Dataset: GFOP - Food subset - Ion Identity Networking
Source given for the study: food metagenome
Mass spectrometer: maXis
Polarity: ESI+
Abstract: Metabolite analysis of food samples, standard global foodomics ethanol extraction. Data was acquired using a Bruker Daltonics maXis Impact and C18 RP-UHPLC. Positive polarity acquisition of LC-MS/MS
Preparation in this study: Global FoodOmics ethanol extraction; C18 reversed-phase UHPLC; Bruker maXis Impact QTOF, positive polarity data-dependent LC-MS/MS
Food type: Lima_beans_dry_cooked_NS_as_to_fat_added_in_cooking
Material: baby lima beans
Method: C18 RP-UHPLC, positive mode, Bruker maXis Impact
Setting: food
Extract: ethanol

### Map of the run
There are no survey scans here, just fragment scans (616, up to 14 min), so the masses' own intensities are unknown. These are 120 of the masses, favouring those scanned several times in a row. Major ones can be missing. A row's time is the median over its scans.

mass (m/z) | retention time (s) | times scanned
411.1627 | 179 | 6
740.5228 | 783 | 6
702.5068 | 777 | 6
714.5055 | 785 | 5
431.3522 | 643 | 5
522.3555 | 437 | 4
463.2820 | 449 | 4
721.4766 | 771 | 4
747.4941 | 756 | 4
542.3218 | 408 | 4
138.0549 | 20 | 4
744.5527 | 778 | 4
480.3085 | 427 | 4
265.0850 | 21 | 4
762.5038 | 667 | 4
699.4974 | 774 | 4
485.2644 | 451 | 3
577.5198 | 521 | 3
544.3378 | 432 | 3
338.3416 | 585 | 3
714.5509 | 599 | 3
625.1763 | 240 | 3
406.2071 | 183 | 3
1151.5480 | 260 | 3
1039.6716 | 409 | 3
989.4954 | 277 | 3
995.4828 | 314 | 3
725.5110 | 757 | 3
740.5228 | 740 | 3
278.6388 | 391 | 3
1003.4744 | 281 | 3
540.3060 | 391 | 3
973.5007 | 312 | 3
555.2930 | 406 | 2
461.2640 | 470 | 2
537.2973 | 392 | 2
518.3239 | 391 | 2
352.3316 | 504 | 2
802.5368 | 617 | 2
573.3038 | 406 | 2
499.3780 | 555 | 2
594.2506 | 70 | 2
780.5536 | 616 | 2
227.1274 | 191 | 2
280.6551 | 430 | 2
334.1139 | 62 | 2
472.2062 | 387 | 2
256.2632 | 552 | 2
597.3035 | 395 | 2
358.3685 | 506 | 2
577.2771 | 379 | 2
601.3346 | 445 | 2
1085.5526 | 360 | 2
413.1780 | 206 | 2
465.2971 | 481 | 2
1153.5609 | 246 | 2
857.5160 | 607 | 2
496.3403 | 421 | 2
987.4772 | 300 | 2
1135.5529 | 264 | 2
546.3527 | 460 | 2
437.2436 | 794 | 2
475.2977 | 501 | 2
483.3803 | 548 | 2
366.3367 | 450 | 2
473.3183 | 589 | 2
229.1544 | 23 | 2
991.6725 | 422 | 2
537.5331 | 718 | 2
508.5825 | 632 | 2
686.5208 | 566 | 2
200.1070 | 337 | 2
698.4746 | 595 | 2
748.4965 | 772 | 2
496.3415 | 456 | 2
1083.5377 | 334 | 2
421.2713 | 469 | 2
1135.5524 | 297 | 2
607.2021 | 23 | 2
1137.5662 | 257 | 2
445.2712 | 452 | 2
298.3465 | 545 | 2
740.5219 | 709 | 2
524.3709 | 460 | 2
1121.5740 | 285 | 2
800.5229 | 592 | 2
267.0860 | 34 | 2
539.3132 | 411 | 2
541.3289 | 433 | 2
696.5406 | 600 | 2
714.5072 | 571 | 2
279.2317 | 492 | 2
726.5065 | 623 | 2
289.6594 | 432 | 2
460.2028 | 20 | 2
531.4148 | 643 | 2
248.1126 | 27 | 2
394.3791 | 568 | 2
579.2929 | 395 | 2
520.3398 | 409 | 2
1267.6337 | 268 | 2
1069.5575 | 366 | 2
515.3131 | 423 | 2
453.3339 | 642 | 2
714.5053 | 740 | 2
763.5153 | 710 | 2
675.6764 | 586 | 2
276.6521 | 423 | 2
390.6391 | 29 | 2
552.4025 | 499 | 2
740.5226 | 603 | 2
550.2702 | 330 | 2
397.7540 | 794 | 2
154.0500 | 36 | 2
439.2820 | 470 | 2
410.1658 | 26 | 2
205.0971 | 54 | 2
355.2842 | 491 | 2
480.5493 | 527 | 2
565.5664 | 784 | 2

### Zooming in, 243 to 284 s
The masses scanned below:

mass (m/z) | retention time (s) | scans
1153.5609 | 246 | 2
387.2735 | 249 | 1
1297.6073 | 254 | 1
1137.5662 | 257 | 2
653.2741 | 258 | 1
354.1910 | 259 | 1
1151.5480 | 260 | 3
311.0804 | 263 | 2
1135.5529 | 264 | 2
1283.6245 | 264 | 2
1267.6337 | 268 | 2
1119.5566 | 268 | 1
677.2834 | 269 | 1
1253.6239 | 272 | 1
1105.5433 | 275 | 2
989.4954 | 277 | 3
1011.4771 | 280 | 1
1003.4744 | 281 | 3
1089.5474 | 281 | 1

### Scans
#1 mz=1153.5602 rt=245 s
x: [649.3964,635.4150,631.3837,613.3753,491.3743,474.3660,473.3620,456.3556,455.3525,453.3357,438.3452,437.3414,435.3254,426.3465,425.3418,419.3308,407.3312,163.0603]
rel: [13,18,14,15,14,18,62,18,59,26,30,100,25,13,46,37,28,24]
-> C54H89O26+; most likely C54H88O26 as [M+H]+. No structure assigned. Likely class: Prenol lipids.

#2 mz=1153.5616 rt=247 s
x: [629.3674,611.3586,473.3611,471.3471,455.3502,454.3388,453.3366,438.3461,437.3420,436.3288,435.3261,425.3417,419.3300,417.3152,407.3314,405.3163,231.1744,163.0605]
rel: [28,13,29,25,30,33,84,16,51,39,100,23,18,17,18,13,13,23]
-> Assigned product ions: 471.3471 C30H47O4+, 453.3366 C30H45O3+, 437.3420 C30H45O2+, 435.3261 C30H43O2+. C54H89O26+; most likely C54H88O26 as [M+H]+. No structure assigned. Likely class: Prenol lipids.

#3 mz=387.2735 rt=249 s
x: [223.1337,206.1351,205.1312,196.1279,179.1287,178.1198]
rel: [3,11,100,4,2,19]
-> Composition C20H36N4NaO2+; not identified further.

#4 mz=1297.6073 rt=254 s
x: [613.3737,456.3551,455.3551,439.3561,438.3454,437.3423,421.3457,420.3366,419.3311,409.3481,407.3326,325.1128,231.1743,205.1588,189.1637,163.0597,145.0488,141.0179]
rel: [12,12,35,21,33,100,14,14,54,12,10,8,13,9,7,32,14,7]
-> Assigned product ions: 439.3561 C30H47O2+, 437.3423 C30H45O2+, 419.3311 C30H43O+, 163.0597 C6H11O5+. Tentatively Ladyginoside D, CC1(C)CCC2(C(=O)OC3OC(COC4OC(CO)C(OC5OC(CO)C(O)C(O)C5O)C(O)C4O)C(O)C(O)C3O)CCC3(C)C(=CCC4C5(C)CCC(OC6OC(C(=O)O)C(OC7OC(CO)C(O)C(O)C7O)C(O)C6O)C(C)(CO)C5CCC43C)C2C1 or a related isomer (C60H96O30, [M+H]+).

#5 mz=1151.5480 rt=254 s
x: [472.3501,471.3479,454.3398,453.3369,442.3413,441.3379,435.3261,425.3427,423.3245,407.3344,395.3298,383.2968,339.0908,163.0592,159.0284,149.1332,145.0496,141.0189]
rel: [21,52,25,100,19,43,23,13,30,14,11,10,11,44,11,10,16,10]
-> Assigned ions: 471.3479 C30H47O4+, 453.3369 C30H45O3+. Tentatively CC1(C)CCC2(C(=O)OC3OC(CO)C(O)C(O)C3O)CCC3(C)C(=CCC4C5(C)CC(O)C(OC6OC(CO)C(O)C(O)C6OC6OC(CO)C(O)C(O)C6OC6OC(CO)C(O)C(O)C6O)C(C)(C(=O)O)C5CCC43C)C2C1 or a related isomer (C54H86O26, [M+H]+). Likely class: Prenol lipids.

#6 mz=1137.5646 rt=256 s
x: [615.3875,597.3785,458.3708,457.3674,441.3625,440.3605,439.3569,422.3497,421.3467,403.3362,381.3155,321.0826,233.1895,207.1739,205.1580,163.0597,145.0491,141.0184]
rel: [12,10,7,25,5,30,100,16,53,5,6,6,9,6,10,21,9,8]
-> Assigned ions: 457.3674 C30H49O3+, 439.3569 C30H47O2+, 421.3467 C30H45O+. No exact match. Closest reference: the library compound, CC1(C)CC2C3=CCC4C5(C)CCC(OC6OC(C(=O)O)C(O)C(O)C6OC6OC(CO)C(O)C(O)C6O)C(C)(CO)C5CCC4(C)C3(C)CCC2(C)C(OC2OCC(O)C(OC3OC(CO)C(O)C(O)C3O)C2O)C1O ([M+H]+ 1107.5582), shifted by +30.0106 (+CH2O). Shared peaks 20, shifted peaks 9. That gives C54H88O25 ([M+H]+). The scaffold is a hypothesis.

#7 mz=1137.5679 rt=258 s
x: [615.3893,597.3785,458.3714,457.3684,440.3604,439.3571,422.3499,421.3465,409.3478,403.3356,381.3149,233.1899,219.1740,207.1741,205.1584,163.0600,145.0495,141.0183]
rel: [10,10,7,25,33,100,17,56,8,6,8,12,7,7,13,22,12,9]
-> Assigned ions: 439.3571 C30H47O2+, 421.3465 C30H45O+. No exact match. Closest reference: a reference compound, CC1(C)CC2C3=CCC4C5(C)CCC(OC6OC(C(=O)O)C(O)C(O)C6OC6OC(CO)C(O)C(O)C6O)C(C)(CO)C5CCC4(C)C3(C)CCC2(C)C(OC2OCC(O)C(OC3OC(CO)C(O)C(O)C3O)C2O)C1O ([M+H]+ 1107.5582), shifted by +30.0106 (+CH2O). (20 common, 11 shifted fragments) So [M+H]+ of C54H88O25. The link is tentative.

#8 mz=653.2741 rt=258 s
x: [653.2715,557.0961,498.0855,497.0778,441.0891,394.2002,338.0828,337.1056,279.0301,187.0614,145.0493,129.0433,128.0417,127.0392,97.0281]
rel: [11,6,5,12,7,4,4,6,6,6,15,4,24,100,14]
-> Small ions: 127.0392 C6H7O3+, 97.0281 C5H5O2+. Formula: undetermined. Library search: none.

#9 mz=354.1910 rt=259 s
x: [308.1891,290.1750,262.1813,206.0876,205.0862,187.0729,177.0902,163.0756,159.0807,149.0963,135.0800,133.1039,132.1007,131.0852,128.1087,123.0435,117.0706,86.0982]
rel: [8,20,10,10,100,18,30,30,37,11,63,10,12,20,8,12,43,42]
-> Mass differences fit CH2O2 + H2O to 290.1750. Assigned ions: 205.0862 C12H13O3+, 135.0800 C9H11O+. C18H28NO6+; most likely C18H27NO6 as [M+H]+. No structure assigned. Likely class: Carboxylic acids and derivatives.

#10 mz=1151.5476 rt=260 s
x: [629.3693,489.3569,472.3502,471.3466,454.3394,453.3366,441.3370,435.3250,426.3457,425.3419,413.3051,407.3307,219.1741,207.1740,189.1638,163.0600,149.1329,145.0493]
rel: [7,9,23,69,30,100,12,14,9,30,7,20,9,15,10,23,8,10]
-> Assigned product ions: 471.3466 C30H47O4+, 453.3366 C30H45O3+, 425.3419 C29H45O2+, 163.0600 C6H11O5+. Tentatively CC1(C)CCC2(C(=O)OC3OC(CO)C(O)C(O)C3O)CCC3(C)C(=CCC4C5(C)CC(O)C(OC6OC(CO)C(O)C(O)C6OC6OC(CO)C(O)C(O)C6OC6OC(CO)C(O)C(O)C6O)C(C)(C(=O)O)C5CCC43C)C2C1 or a related isomer (C54H86O26, [M+H]+). Likely class: Prenol lipids.

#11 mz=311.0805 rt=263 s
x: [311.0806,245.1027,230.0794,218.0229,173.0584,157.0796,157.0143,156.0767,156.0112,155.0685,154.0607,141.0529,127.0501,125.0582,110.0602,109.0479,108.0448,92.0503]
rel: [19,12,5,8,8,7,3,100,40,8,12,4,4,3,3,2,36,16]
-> [M+H]+ of C12H14N4O4S, probably Sulfadimethoxine, COc1cc(NS(=O)(=O)c2ccc(N)cc2)nc(OC)n1. Likely class: Benzene and substituted derivatives.
Chance of each structure for C12H14N4O4S [M+H]+: Sulfadimethoxine, COc1cc(NS(=O)(=O)c2ccc(N)cc2)nc(OC)n1 (0.79); sulphamoprine, COc1cc(OC)nc(NS(=O)(=O)c2ccc(N)cc2)n1 (0.09); Sulfadoxine, COc1ncnc(NS(=O)(=O)c2ccc(N)cc2)c1OC (0.05); other (0.07)

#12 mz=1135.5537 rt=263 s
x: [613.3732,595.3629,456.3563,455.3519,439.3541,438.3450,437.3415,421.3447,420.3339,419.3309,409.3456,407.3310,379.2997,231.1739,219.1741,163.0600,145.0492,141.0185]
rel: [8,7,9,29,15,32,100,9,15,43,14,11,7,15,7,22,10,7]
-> C54H87O25+; most likely C54H86O25 as [M+H]+. No structure assigned.

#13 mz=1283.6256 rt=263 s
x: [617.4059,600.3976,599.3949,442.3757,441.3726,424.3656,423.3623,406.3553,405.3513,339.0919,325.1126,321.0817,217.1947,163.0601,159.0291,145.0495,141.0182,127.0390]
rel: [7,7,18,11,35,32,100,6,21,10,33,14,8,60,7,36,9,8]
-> Fragment formulas: 441.3726 C30H49O2+, 423.3623 C30H47O+, 163.0601 C6H11O5+, 145.0495 C6H9O4+. Composition C60H99O29+; not identified further. Likely class: Prenol lipids.

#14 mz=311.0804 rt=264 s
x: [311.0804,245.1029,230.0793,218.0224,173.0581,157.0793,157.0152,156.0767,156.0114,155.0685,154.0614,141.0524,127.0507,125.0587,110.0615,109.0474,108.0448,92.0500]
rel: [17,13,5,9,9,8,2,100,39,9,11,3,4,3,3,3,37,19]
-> [M+H]+ of C12H14N4O4S, probably Sulfadimethoxine, COc1cc(NS(=O)(=O)c2ccc(N)cc2)nc(OC)n1. Likely class: Benzene and substituted derivatives.
Chance of each structure for C12H14N4O4S [M+H]+: Sulfadimethoxine, COc1cc(NS(=O)(=O)c2ccc(N)cc2)nc(OC)n1 (0.79); sulphamoprine, COc1cc(OC)nc(NS(=O)(=O)c2ccc(N)cc2)n1 (0.09); Sulfadoxine, COc1ncnc(NS(=O)(=O)c2ccc(N)cc2)c1OC (0.05); other (0.07)

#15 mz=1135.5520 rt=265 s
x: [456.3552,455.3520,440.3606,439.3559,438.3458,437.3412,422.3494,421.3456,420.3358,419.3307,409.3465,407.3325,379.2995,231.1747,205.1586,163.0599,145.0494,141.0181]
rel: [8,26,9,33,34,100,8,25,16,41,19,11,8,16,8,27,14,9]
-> C54H87O25+; most likely C54H86O25 as [M+H]+. No structure assigned.

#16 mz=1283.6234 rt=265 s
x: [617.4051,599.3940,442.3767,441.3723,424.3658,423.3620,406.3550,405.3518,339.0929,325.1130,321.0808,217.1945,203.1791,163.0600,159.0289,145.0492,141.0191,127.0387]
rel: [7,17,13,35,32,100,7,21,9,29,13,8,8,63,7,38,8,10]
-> Peaks explained: 423.3620 C30H47O+, 163.0600 C6H11O5+. Composition C60H99O29+; not identified further. Likely class: Prenol lipids.

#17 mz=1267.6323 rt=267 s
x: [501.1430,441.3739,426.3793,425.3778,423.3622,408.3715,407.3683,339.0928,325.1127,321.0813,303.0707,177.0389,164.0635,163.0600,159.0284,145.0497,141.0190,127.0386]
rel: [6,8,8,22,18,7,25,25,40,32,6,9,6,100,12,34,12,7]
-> Assigned product ions: 407.3683 C30H47+, 339.0928 C12H19O11+, 325.1127 C12H21O10+, 321.0813 C12H17O10+, 163.0600 C6H11O5+, 145.0497 C6H9O4+. Tentatively CC1(C)CCC2(C(=O)OC3OC(CO)C(O)C(O)C3O)CCC3(C)C(=CCC4C5(C)CCC(OC6OC(CO)C(O)C(OC7OC(CO)C(O)C(O)C7O)C6OC6OC(CO)C(O)C(O)C6OC6OC(CO)C(O)C(O)C6O)C(C)(C)C5CCC43C)C2C1 or a related isomer (C60H98O28, [M+H]+). Likely class: Prenol lipids.

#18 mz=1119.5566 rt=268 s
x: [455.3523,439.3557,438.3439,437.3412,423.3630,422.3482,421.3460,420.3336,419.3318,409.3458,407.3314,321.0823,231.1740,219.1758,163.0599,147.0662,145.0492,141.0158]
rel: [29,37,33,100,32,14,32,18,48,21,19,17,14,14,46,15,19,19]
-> C54H87O24+; most likely C54H86O24 as [M+H]+. No structure assigned.
Chance of each structure for C54H86O24 [M+H]+: CC1OC(OC2C(OC3C(OC4CCC5(C)C(CCC6(C)C5CC=C5C7CC(C)(COC8OC(CO)C(O)C(O)C8O)CC(=O)C7(C)CCC56C)C4(C)CO)OC(C(=O)O)C(O)C3O)OC(CO)C(O)C2O)C(O)C(O)C1O (0.25); CC1(C)CCC2(CO)C(=O)CC3(C)C(=CCC4C5(C)CCC(OC6OC(C(=O)O)C(O)C(OC7OC(CO)C(O)C(O)C7OC7OC(CO)C(O)C(O)C7O)C6OC6OC(CO)C(O)C(O)C6O)C(C)(C)C5CCC43C)C2C1 (0.04); other (0.71)

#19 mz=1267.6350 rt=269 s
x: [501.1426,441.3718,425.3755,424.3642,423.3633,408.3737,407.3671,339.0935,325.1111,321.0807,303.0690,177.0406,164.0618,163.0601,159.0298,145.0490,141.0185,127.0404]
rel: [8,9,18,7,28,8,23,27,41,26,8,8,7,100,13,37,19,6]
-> Assigned ions: 423.3633 C30H47O+, 339.0935 C12H19O11+, 163.0601 C6H11O5+, 145.0490 C6H9O4+. Tentatively CC1(C)CCC2(C(=O)OC3OC(CO)C(O)C(O)C3O)CCC3(C)C(=CCC4C5(C)CCC(OC6OC(CO)C(O)C(OC7OC(CO)C(O)C(O)C7O)C6OC6OC(CO)C(O)C(O)C6OC6OC(CO)C(O)C(O)C6O)C(C)(C)C5CCC43C)C2C1 or a related isomer (C60H98O28, [M+H]+). Likely class: Prenol lipids.

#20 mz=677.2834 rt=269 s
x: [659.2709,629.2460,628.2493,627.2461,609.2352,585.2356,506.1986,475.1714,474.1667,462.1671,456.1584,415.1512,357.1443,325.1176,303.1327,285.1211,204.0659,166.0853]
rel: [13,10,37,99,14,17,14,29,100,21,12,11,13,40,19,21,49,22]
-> C35H41N4O10+; most likely C35H40N4O10 as [M+H]+. No structure assigned. Likely class: Tetrapyrroles and derivatives.
Chance of each structure for C35H40N4O10 [M+H]+: Ep-PxB-3, COC(=O)C1C(=O)c2c([nH]c(Cc3[nH]c(C=O)c(C)c3CCO)c2C)C1c1[nH]c(C=C2NC(=O)C(C(O)CO)=C2C)c(C)c1CCC(=O)O (in silico) (0.11); other (0.89)

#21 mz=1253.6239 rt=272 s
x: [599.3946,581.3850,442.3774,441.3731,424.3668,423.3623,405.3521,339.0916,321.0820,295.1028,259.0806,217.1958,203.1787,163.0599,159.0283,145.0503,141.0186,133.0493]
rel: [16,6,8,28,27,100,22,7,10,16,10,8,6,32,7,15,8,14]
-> Small ions: 141.0186 C6H5O4+. Formula: undetermined. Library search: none.

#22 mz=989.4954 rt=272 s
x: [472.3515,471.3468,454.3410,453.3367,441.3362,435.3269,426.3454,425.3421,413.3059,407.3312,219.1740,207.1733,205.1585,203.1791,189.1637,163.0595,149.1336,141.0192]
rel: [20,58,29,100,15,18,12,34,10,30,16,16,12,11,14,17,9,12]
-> Tentatively CC1(C)CCC2(C(=O)OC3OC(CO)C(O)C(O)C3O)CCC3(C)C(=CCC4C5(C)CC(O)C(OC6OC(C(=O)O)C(O)C(O)C6OC6OC(CO)C(O)C(O)C6O)C(C)(CO)C5CCC43C)C2C1 or a related isomer (C48H76O21, [M+H]+).

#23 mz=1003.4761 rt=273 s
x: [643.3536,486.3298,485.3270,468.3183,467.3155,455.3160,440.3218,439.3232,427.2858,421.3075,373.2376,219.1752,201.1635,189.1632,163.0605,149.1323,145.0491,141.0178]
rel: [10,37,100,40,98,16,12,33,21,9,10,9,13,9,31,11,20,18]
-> C48H75O22+; most likely C48H74O22 as [M+H]+. No structure assigned.

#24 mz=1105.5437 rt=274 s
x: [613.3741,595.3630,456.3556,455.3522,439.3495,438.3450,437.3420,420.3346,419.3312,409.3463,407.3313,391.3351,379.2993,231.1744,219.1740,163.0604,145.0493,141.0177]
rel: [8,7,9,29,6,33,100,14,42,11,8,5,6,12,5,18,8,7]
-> C53H85O24+; most likely C53H84O24 as [M+H]+. No structure assigned. Likely class: Prenol lipids.

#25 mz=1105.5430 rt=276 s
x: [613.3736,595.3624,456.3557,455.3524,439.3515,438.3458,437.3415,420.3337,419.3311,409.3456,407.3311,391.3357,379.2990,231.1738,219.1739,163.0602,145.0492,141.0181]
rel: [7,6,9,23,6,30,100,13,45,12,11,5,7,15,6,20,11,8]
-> C53H85O24+; most likely C53H84O24 as [M+H]+. No structure assigned. Likely class: Prenol lipids.

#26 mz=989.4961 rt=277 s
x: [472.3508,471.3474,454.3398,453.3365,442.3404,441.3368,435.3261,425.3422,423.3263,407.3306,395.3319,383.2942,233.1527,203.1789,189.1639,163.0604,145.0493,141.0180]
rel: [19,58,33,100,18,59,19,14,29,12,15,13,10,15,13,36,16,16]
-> Assigned product ions: 471.3474 C30H47O4+, 453.3365 C30H45O3+, 441.3368 C29H45O3+, 435.3261 C30H43O2+, 423.3263 C29H43O2+, 163.0604 C6H11O5+. Tentatively CC1(C)CCC2(C(=O)OC3OC(CO)C(O)C(O)C3O)CCC3(C)C(=CCC4C5(C)CC(O)C(OC6OC(C(=O)O)C(O)C(O)C6OC6OC(CO)C(O)C(O)C6O)C(C)(CO)C5CCC43C)C2C1 or a related isomer (C48H76O21, [M+H]+).

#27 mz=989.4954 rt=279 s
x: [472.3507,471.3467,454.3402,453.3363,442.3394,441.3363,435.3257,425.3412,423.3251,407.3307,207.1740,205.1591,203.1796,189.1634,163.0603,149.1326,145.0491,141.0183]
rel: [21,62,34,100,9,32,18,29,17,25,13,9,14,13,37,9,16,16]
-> Peaks explained: 471.3467 C30H47O4+, 453.3363 C30H45O3+. Tentatively CC1(C)CCC2(C(=O)OC3OC(CO)C(O)C(O)C3O)CCC3(C)C(=CCC4C5(C)CC(O)C(OC6OC(C(=O)O)C(O)C(O)C6OC6OC(CO)C(O)C(O)C6O)C(C)(CO)C5CCC43C)C2C1 or a related isomer (C48H76O21, [M+H]+).

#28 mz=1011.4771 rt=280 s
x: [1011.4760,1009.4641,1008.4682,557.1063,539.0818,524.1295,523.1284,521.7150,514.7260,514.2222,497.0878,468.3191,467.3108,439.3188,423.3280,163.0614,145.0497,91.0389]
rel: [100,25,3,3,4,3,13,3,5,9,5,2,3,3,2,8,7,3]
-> Elutes with scan 22, and together they fit one molecule, C48H76O21, as [M+H]+ there and [M+Na]+ here. The ion is then C48H76NaO21+.

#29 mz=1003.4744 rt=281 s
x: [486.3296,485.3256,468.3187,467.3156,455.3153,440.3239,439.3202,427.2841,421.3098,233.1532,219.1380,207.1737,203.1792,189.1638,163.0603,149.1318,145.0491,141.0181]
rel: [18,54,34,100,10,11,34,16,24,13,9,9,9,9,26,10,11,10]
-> C48H75O22+; most likely C48H74O22 as [M+H]+. No structure assigned.

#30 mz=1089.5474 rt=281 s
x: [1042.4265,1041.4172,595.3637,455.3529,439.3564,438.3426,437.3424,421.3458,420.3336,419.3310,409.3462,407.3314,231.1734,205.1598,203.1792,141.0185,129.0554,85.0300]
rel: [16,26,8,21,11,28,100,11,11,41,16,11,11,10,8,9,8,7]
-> Composition C53H85O23+; not identified further.
Chance of each structure for C53H84O23 [M+H]+: CC1OC(OC(=O)C23CCC(C)(C)CC2C2=CCC4C5(C)CCC(OC6OC(C(=O)O)C(O)C(O)C6OC6OC(CO)C(O)C(O)C6OC6OCC(O)C(O)C6O)C(C)(C)C5CCC4(C)C2(C)CC3O)C(O)C(O)C1O (0.21); gordonoside M, CC1OC(OC2C(OC3C(O)C(OC4CCC5(C)C(CCC6(C)C5CC=C5C7CC(C)(C)CCC7(C(=O)OC7OC(CO)C(O)C(O)C7O)C(O)CC56C)C4(C)C)OC(C(=O)O)C3O)OCC(O)C2O)C(O)C(O)C1O (0.03); Kalopanax-Saponin F, CC1(C)CCC2(C(=O)OC3OC(CO)C(O)C(O)C3O)CCC3(C)C(=CCC4C5(C)CCC(OC6OC(C(=O)O)C(O)C(OC7OC(CO)C(O)C(O)C7O)C6OC6OCC(O)C(O)C6O)C(C)(C)C5CCC43C)C2C1 (0.03); other (0.73)

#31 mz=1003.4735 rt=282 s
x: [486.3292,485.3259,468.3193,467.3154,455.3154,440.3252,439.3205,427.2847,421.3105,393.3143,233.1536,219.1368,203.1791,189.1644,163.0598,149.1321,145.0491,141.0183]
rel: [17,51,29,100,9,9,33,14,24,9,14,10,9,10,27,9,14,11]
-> C48H75O22+; most likely C48H74O22 as [M+H]+. No structure assigned.

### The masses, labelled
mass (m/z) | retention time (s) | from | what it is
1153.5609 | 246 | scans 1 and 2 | probably C54H88O26 [M+H]+
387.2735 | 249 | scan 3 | C20H36N4NaO2+
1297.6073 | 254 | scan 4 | tentatively Ladyginoside D or an isomer, C60H96O30 [M+H]+
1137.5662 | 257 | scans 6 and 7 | probably C54H88O25 [M+H]+
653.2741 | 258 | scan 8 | no label
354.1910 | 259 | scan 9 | probably C18H27NO6 [M+H]+
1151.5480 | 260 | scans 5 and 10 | tentatively CC1(C)CCC2(C(=O)OC3OC(CO)C(O)C(O)C3O)CCC3(C)C(=CCC4C5(C)CC(O)C(OC6OC(CO)C(O)C(O)C6OC6OC(CO)C(O)C(O)C6OC6OC(CO)C(O)C(O)C6O)C(C)(C(=O)O)C5CCC43C)C2C1 or an isomer, C54H86O26 [M+H]+
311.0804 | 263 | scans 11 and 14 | likely Sulfadimethoxine, C12H14N4O4S [M+H]+, often an added standard
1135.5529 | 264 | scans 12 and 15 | probably C54H86O25 [M+H]+
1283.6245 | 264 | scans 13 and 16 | C60H99O29+
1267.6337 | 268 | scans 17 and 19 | tentatively CC1(C)CCC2(C(=O)OC3OC(CO)C(O)C(O)C3O)CCC3(C)C(=CCC4C5(C)CCC(OC6OC(CO)C(O)C(OC7OC(CO)C(O)C(O)C7O)C6OC6OC(CO)C(O)C(O)C6OC6OC(CO)C(O)C(O)C6O)C(C)(C)C5CCC43C)C2C1 or an isomer, C60H98O28 [M+H]+
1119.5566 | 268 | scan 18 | probably C54H86O24 [M+H]+
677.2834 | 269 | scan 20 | probably C35H40N4O10 [M+H]+
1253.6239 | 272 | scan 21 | no label
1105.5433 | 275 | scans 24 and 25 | probably C53H84O24 [M+H]+
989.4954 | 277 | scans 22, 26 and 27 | tentatively CC1(C)CCC2(C(=O)OC3OC(CO)C(O)C(O)C3O)CCC3(C)C(=CCC4C5(C)CC(O)C(OC6OC(C(=O)O)C(O)C(O)C6OC6OC(CO)C(O)C(O)C6O)C(C)(CO)C5CCC43C)C2C1 or an isomer, C48H76O21 [M+H]+
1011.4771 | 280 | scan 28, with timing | probably [M+Na]+ of the molecule that gives 989.4954 (C48H76O21)
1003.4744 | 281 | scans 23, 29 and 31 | probably C48H74O22 [M+H]+
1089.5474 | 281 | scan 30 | C53H85O23+

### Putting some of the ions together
- At 277 s, 2 masses probably come from one molecule, tentatively CC1(C)CCC2(C(=O)OC3OC(CO)C(O)C(O)C3O)CCC3(C)C(=CCC4C5(C)CC(O)C(OC6OC(C(=O)O)C(O)C(O)C6OC6OC(CO)C(O)C(O)C6O)C(C)(CO)C5CCC43C)C2C1 or an isomer (C48H76O21): 989.4954 [M+H]+ and 1011.4771 [M+Na]+.